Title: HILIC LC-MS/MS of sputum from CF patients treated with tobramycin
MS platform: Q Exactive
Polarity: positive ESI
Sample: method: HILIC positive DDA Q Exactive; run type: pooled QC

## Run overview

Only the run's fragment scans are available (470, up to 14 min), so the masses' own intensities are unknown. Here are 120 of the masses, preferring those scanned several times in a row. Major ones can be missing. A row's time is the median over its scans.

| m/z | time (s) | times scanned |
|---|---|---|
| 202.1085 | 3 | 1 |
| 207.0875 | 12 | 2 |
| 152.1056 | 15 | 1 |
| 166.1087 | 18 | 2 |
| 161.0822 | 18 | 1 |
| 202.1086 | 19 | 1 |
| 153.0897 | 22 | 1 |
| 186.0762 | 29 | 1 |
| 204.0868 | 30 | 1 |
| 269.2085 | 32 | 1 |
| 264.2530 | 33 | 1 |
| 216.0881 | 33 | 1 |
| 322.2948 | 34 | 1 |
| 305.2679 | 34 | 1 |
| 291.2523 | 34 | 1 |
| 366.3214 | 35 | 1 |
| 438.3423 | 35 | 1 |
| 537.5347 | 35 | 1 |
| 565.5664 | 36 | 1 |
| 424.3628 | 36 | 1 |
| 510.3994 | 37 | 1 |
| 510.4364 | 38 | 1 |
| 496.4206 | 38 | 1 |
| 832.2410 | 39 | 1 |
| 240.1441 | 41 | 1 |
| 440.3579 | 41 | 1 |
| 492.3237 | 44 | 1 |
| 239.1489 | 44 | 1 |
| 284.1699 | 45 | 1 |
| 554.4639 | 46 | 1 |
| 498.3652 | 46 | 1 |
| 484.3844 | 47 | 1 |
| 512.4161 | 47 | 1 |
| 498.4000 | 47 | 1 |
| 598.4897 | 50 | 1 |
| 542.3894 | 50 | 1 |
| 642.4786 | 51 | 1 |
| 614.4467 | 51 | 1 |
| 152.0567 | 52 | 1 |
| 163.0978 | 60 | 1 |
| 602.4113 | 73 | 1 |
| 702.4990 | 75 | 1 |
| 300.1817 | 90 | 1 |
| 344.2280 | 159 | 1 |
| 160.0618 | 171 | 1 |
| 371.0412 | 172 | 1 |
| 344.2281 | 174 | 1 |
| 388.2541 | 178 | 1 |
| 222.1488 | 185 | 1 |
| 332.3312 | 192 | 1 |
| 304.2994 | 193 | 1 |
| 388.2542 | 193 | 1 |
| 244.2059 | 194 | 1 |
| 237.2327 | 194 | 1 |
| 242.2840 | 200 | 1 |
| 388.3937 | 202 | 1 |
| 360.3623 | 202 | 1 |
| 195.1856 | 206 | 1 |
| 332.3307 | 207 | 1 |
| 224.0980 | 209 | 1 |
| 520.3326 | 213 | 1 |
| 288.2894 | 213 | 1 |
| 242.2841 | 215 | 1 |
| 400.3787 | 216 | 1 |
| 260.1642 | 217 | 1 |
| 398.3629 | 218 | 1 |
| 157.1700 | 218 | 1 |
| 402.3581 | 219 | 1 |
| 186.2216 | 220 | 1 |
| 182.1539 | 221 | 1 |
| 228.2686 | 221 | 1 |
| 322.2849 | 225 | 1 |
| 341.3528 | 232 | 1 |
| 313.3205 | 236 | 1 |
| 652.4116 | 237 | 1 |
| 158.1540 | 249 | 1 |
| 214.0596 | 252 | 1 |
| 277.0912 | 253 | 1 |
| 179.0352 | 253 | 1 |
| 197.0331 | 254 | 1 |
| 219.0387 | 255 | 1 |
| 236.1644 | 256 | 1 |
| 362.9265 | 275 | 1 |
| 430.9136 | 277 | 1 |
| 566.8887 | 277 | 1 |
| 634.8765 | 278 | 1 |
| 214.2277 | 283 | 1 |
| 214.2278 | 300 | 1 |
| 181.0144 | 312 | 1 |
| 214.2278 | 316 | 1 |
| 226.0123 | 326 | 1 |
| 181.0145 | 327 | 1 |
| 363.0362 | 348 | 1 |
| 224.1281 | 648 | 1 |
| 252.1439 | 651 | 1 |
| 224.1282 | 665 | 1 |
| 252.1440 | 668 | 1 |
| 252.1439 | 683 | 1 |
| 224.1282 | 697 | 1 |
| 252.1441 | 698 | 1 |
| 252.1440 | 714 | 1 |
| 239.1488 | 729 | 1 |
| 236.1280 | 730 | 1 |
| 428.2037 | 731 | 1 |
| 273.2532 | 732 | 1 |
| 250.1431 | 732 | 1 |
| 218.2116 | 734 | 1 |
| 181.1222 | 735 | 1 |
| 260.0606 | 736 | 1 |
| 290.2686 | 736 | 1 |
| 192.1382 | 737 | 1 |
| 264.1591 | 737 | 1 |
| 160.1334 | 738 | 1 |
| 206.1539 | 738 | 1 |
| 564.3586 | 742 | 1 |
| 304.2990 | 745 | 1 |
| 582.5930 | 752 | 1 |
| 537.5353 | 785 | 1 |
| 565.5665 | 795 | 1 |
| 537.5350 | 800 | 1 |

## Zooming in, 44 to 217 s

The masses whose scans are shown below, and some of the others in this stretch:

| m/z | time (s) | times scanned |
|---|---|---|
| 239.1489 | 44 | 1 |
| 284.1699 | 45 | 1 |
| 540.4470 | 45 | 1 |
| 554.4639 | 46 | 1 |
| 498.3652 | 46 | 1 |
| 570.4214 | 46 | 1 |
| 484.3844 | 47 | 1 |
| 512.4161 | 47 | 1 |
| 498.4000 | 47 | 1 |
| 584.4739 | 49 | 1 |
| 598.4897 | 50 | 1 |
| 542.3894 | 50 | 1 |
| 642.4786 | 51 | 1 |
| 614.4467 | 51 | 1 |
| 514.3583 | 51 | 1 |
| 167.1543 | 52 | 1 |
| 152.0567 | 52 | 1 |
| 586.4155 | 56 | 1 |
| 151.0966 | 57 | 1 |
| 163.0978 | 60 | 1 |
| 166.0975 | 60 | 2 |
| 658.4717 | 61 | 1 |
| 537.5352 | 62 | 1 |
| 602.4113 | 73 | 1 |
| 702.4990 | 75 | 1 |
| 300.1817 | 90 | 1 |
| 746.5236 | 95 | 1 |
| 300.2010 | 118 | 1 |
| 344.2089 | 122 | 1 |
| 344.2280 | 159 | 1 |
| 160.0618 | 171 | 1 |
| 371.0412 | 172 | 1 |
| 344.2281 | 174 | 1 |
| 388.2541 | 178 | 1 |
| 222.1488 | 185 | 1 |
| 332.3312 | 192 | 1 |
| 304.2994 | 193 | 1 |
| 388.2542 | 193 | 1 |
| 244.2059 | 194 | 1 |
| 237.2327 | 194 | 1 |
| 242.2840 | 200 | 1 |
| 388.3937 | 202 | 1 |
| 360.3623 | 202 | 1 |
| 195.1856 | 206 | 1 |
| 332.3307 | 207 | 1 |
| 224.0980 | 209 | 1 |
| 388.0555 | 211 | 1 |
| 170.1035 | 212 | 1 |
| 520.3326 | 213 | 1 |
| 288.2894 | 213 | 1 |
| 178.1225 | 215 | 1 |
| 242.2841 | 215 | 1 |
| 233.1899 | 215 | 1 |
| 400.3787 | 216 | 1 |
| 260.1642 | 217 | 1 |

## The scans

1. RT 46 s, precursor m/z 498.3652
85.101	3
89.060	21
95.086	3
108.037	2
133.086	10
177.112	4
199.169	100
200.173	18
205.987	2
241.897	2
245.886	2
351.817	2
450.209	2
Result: [M+NH4]+ of C24H48O9, probably CCCCCCCCCC(=O)OCCOCCOCCOCCOCCOCCOCCO. Class: Fatty Acyls.
Peak formulas, by exact mass: 199.169 C12H23O2+; 177.112 C8H17O4+; 133.086 C6H13O3+; 89.060 C4H9O2+
Structure candidates for C24H48O9 [M+NH4]+, most likely first: CCCCCCCCCC(=O)OCCOCCOCCOCCOCCOCCOCCO, p=0.71; none of these, p=0.29

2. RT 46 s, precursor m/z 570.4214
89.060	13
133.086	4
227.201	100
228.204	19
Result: [M+NH4]+ of C28H56O10; probably CCCCCCCCCCCC(=O)OCCOCCOCCOCCOCCOCCOCCOCCO or a near isomer. Class: Fatty Acyls.
Peak formulas, by exact mass: 227.201 C14H27O2+; 133.086 C6H13O3+; 89.060 C4H9O2+

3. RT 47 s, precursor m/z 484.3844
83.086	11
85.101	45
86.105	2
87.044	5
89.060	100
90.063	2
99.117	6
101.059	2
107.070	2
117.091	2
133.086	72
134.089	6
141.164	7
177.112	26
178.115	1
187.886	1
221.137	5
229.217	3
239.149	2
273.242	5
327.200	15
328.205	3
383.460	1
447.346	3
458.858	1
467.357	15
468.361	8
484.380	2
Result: Tentatively CCCCCCCCCCOCCOCCOCCOCCOCCOCCOCCO or a related isomer (C24H50O8, [M+NH4]+). Class: Organooxygen compounds.
Peak formulas, by exact mass: 484.380 C24H54NO8+ precursor; 467.357 C24H51O8+; 327.200 C14H31O8+; 177.112 C8H17O4+; 141.164 C10H21+; 133.086 C6H13O3+; 99.117 C7H15+; 89.060 C4H9O2+; 87.044 C4H7O2+; 85.101 C6H13+; 83.086 C6H11+

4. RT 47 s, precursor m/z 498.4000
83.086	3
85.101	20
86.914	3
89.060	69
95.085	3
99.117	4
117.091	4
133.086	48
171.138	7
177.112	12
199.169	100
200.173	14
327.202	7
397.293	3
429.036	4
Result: Ion formula probably C25H56NO8+.
Peak formulas, by exact mass: 327.202 C14H31O8+; 199.169 C12H23O2+; 177.112 C8H17O4+; 171.138 C10H19O2+; 133.086 C6H13O3+; 117.091 C6H13O2+; 99.117 C7H15+; 89.060 C4H9O2+; 85.101 C6H13+

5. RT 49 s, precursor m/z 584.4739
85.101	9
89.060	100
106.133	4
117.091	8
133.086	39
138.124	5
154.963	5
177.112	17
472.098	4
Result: Tentatively CCCCCCCCCCCCCCOCCOCCOCCOCCOCCOCCOCCOCCO or a related isomer (C30H62O9, [M+NH4]+). Class: Organooxygen compounds.
Peak formulas, by exact mass: 177.112 C8H17O4+; 133.086 C6H13O3+; 117.091 C6H13O2+; 89.060 C4H9O2+; 85.101 C6H13+

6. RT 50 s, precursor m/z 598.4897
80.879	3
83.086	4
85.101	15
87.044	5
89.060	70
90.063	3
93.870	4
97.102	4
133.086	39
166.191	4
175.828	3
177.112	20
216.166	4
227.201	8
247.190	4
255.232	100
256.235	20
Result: Ion C31H68NO9+, likely [M+NH4]+ of C31H64O9; structure open.
Peak formulas, by exact mass: 255.232 C16H31O2+; 247.190 C13H27O4+; 227.201 C14H27O2+; 97.102 C7H13+; 87.044 C4H7O2+; 85.101 C6H13+
Structure candidates for C31H64O9 [M+NH4]+, most likely first: CCCCCCCCCCCCCCCOCCOCCOCCOCCOCCOCCOCCOCCO, p=0.39; CCCCCCCCCCCCOCCOCCOCCOCCOCCOCCOCCOCCOC(C)C, p=0.04; none of these, p=0.57

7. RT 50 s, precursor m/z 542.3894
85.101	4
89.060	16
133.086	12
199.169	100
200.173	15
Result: [M+NH4]+ of C26H52O10, probably CCCCCCCCCC(=O)OCCOCCOCCOCCOCCOCCOCCOCCO.
Peak formulas, by exact mass: 199.169 C12H23O2+; 133.086 C6H13O3+; 89.060 C4H9O2+
Structure candidates for C26H52O10 [M+NH4]+, most likely first: CCCCCCCCCC(=O)OCCOCCOCCOCCOCCOCCOCCOCCO, p=0.71; none of these, p=0.29

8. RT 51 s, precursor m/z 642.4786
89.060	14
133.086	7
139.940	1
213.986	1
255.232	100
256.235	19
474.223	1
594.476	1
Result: Tentatively CCCCCCCCCCCCCC(=O)OCCOCCOCCOCCOCCOCCOCCOCCOCCO or a related isomer (C32H64O11, [M+NH4]+). Class: Fatty Acyls.
Peak formulas, by exact mass: 255.232 C16H31O2+; 133.086 C6H13O3+; 89.060 C4H9O2+

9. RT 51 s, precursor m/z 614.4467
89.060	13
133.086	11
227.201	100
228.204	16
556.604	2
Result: [M+NH4]+ of C30H60O11; probably CCCCCCCCCCCC(=O)OCCOCCOCCOCCOCCOCCOCCOCCOCCO or a near isomer. Class: Fatty Acyls.
Peak formulas, by exact mass: 227.201 C14H27O2+; 133.086 C6H13O3+; 89.060 C4H9O2+

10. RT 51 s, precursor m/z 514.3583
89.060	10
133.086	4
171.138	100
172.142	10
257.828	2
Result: [M+NH4]+ of C24H48O10; best candidate, uncertain: CCCCCCCC(=O)OCCOCCOCCOCCOCCOCCOCCOCCO. Class: Fatty Acyls.
Peak formulas, by exact mass: 171.138 C10H19O2+; 89.060 C4H9O2+
Structure candidates for C24H48O10 [M+NH4]+, most likely first: CCCCCCCC(=O)OCCOCCOCCOCCOCCOCCOCCOCCO, p=0.70; none of these, p=0.30

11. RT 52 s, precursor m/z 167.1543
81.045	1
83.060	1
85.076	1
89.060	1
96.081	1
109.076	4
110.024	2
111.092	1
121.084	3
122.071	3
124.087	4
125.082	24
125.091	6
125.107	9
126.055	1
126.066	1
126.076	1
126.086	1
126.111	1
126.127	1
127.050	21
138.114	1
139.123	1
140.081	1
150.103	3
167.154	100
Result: Composition C10H19N2+; not identified further. This scan alone may not settle the call.

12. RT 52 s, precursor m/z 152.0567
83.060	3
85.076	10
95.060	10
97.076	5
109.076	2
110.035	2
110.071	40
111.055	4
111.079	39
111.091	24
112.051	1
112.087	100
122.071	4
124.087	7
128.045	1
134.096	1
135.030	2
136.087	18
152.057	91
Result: Ion formula probably C5H6N5O+. This spectrum alone may not be enough to confirm it. Much of the strong signal is not assigned to this ion.

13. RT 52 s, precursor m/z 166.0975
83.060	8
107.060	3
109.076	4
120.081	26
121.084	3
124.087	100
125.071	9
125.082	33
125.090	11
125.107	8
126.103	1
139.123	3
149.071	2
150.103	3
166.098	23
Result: Ion C8H12N3O+, likely [M+H]+ of C8H11N3O; structure open.
Peak formulas, by exact mass: 166.098 C8H12N3O+ precursor; 125.071 C6H9N2O+; 124.087 C6H10N3+; 109.076 C6H9N2+; 83.060 C4H7N2+
Structure candidates for C8H11N3O [M+H]+, most likely first: N-(2,5-dimethylpyrimidin-4-yl)acetamide, CC(=O)Nc1nc(C)ncc1C (in silico), p=0.09; CC(=O)Nc1cnc(C)nc1C (in silico), p=0.04; CC(=O)Nc1nc(C)cnc1C (in silico), p=0.04; none of these, p=0.83

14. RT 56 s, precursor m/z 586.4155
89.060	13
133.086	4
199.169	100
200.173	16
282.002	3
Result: [M+NH4]+ of C28H56O11, probably CCCCCCCCCC(=O)OCCOCCOCCOCCOCCOCCOCCOCCOCCO. Class: Fatty Acyls.
Peak formulas, by exact mass: 199.169 C12H23O2+; 133.086 C6H13O3+; 89.060 C4H9O2+
Structure candidates for C28H56O11 [M+NH4]+, most likely first: CCCCCCCCCC(=O)OCCOCCOCCOCCOCCOCCOCCOCCOCCO, p=0.72; none of these, p=0.28

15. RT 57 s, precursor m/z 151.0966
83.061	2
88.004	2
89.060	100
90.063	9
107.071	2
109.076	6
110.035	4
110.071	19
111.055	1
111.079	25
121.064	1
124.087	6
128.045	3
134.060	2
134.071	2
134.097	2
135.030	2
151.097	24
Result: [M+H]+ of C6H14O4, probably Triethylene glycol, OCCOCCOCCO. Class: Organooxygen compounds.
Peak formulas, by exact mass: 151.097 C6H15O4+ precursor; 89.060 C4H9O2+
Structure candidates for C6H14O4 [M+H]+, most likely first: Triethylene glycol, OCCOCCOCCO, p=0.76; none of these, p=0.24

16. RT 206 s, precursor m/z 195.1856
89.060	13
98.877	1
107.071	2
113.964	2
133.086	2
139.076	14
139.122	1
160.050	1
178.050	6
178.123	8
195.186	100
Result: Mass differences fit C4H8 to 139.122.

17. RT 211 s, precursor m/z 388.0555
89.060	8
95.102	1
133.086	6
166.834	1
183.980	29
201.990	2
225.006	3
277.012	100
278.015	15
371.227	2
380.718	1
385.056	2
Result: Small ions: 133.086 C6H13O3+, 89.060 C4H9O2+.

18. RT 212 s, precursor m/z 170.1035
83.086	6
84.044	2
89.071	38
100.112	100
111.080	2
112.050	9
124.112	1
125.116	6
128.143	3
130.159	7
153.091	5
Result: Small ions: 112.050 C4H6N3O+, 100.112 C6H14N+, 89.071 C3H9N2O+.

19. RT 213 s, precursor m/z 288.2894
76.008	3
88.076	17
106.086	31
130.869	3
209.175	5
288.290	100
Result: Composition C17H38NO2+; not identified further.
Peak formulas, by exact mass: 288.290 C17H38NO2+ precursor; 106.086 C4H12NO2+; 88.076 C4H10NO+

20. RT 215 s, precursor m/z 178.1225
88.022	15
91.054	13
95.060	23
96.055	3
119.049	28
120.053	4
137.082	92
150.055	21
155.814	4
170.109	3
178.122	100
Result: Composition C11H16NO+; not identified further. This scan alone may not settle the call.

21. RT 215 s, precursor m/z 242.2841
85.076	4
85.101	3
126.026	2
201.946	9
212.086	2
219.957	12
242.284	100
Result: Composition C16H36N+; not identified further.

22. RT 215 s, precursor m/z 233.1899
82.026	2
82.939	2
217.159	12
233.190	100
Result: Ion C16H25O+, likely [M+H]+ of C16H24O; structure open.
Peak formulas, by exact mass: 233.190 C16H25O+ precursor; 217.159 C15H21O+
Structure candidates for C16H24O [M+H]+, most likely first: 1-(2,6,6-Trimethyl-2-cyclohexen-1-yl)-1,6-heptadien-3-one, C=CCCC(=O)C=CC1C(C)=CCCC1(C)C, p=0.19; 4-[(4-tert-butylphenyl)methyl]oxane, CC(C)(C)c1ccc(CC2CCOCC2)cc1, p=0.04; none of these, p=0.77

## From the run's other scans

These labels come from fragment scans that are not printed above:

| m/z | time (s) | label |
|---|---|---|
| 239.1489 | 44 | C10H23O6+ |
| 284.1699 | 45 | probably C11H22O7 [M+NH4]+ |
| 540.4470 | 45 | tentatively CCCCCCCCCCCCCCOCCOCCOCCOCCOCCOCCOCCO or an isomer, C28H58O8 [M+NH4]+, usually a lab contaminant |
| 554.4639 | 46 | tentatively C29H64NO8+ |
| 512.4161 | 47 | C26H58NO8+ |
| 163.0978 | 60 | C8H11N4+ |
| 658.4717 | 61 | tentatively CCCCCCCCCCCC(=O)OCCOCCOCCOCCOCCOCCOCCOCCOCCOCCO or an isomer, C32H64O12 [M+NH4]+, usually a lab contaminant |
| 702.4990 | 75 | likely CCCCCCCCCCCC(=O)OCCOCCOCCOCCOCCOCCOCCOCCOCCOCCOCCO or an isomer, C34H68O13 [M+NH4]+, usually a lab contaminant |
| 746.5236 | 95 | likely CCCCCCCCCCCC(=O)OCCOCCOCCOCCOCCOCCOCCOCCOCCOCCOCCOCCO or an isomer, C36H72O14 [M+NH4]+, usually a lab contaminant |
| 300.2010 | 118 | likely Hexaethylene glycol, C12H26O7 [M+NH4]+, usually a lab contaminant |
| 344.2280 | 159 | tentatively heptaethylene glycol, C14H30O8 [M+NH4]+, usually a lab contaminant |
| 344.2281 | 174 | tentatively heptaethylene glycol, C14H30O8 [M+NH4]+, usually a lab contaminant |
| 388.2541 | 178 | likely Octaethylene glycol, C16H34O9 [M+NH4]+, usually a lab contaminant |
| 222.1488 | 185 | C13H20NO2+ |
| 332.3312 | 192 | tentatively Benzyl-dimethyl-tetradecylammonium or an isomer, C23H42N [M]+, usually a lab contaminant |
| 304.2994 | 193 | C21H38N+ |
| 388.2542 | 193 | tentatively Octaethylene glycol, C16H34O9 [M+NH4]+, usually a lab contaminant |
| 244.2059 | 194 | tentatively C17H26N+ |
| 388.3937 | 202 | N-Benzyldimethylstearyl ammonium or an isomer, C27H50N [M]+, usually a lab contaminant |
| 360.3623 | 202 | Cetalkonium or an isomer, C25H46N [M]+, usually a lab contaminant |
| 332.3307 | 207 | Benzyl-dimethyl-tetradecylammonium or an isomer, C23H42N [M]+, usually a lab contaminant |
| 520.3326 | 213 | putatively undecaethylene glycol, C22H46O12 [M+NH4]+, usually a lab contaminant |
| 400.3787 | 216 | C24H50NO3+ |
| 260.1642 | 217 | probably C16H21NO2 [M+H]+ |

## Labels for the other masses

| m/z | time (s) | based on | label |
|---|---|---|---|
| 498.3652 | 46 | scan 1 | likely CCCCCCCCCC(=O)OCCOCCOCCOCCOCCOCCOCCO, C24H48O9 [M+NH4]+, usually a lab contaminant |
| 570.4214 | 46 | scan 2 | likely CCCCCCCCCCCC(=O)OCCOCCOCCOCCOCCOCCOCCOCCO or an isomer, C28H56O10 [M+NH4]+, usually a lab contaminant |
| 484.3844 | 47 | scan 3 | tentatively CCCCCCCCCCOCCOCCOCCOCCOCCOCCOCCO or an isomer, C24H50O8 [M+NH4]+, usually a lab contaminant |
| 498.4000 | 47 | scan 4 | tentatively C25H56NO8+ |
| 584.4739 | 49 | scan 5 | tentatively CCCCCCCCCCCCCCOCCOCCOCCOCCOCCOCCOCCOCCO or an isomer, C30H62O9 [M+NH4]+, usually a lab contaminant |
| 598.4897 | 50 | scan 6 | probably C31H64O9 [M+NH4]+ |
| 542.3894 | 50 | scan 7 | likely CCCCCCCCCC(=O)OCCOCCOCCOCCOCCOCCOCCOCCO, C26H52O10 [M+NH4]+, usually a lab contaminant |
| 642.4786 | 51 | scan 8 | tentatively CCCCCCCCCCCCCC(=O)OCCOCCOCCOCCOCCOCCOCCOCCOCCO or an isomer, C32H64O11 [M+NH4]+, usually a lab contaminant |
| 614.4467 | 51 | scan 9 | likely CCCCCCCCCCCC(=O)OCCOCCOCCOCCOCCOCCOCCOCCOCCO or an isomer, C30H60O11 [M+NH4]+, usually a lab contaminant |
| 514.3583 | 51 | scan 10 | tentatively CCCCCCCC(=O)OCCOCCOCCOCCOCCOCCOCCOCCO, C24H48O10 [M+NH4]+, usually a lab contaminant |
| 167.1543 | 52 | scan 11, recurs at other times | probably C10H19N2+ (perhaps background, or a peak's tail) |
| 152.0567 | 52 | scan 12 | tentatively C5H6N5O+ (the spectrum may be mixed) |
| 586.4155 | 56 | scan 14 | likely CCCCCCCCCC(=O)OCCOCCOCCOCCOCCOCCOCCOCCOCCO, C28H56O11 [M+NH4]+, usually a lab contaminant |
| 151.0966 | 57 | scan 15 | likely Triethylene glycol, C6H14O4 [M+H]+, usually a lab contaminant |
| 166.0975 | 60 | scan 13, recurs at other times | probably C8H11N3O [M+H]+ (perhaps background, or a peak's tail) |
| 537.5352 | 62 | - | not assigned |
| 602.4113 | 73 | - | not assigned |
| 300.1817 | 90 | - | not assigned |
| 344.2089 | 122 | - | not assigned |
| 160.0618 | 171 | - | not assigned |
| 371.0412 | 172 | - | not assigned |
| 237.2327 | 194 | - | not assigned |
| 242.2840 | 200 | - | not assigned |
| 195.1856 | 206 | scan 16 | not assigned |
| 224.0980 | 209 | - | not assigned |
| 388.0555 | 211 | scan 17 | not assigned |
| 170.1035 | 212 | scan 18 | not assigned |
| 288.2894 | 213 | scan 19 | C17H38NO2+ |
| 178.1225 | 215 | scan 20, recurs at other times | probably C11H16NO+ (perhaps background, or a peak's tail) |
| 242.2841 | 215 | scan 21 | probably C16H36N+ |
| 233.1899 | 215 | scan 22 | probably C16H24O [M+H]+ |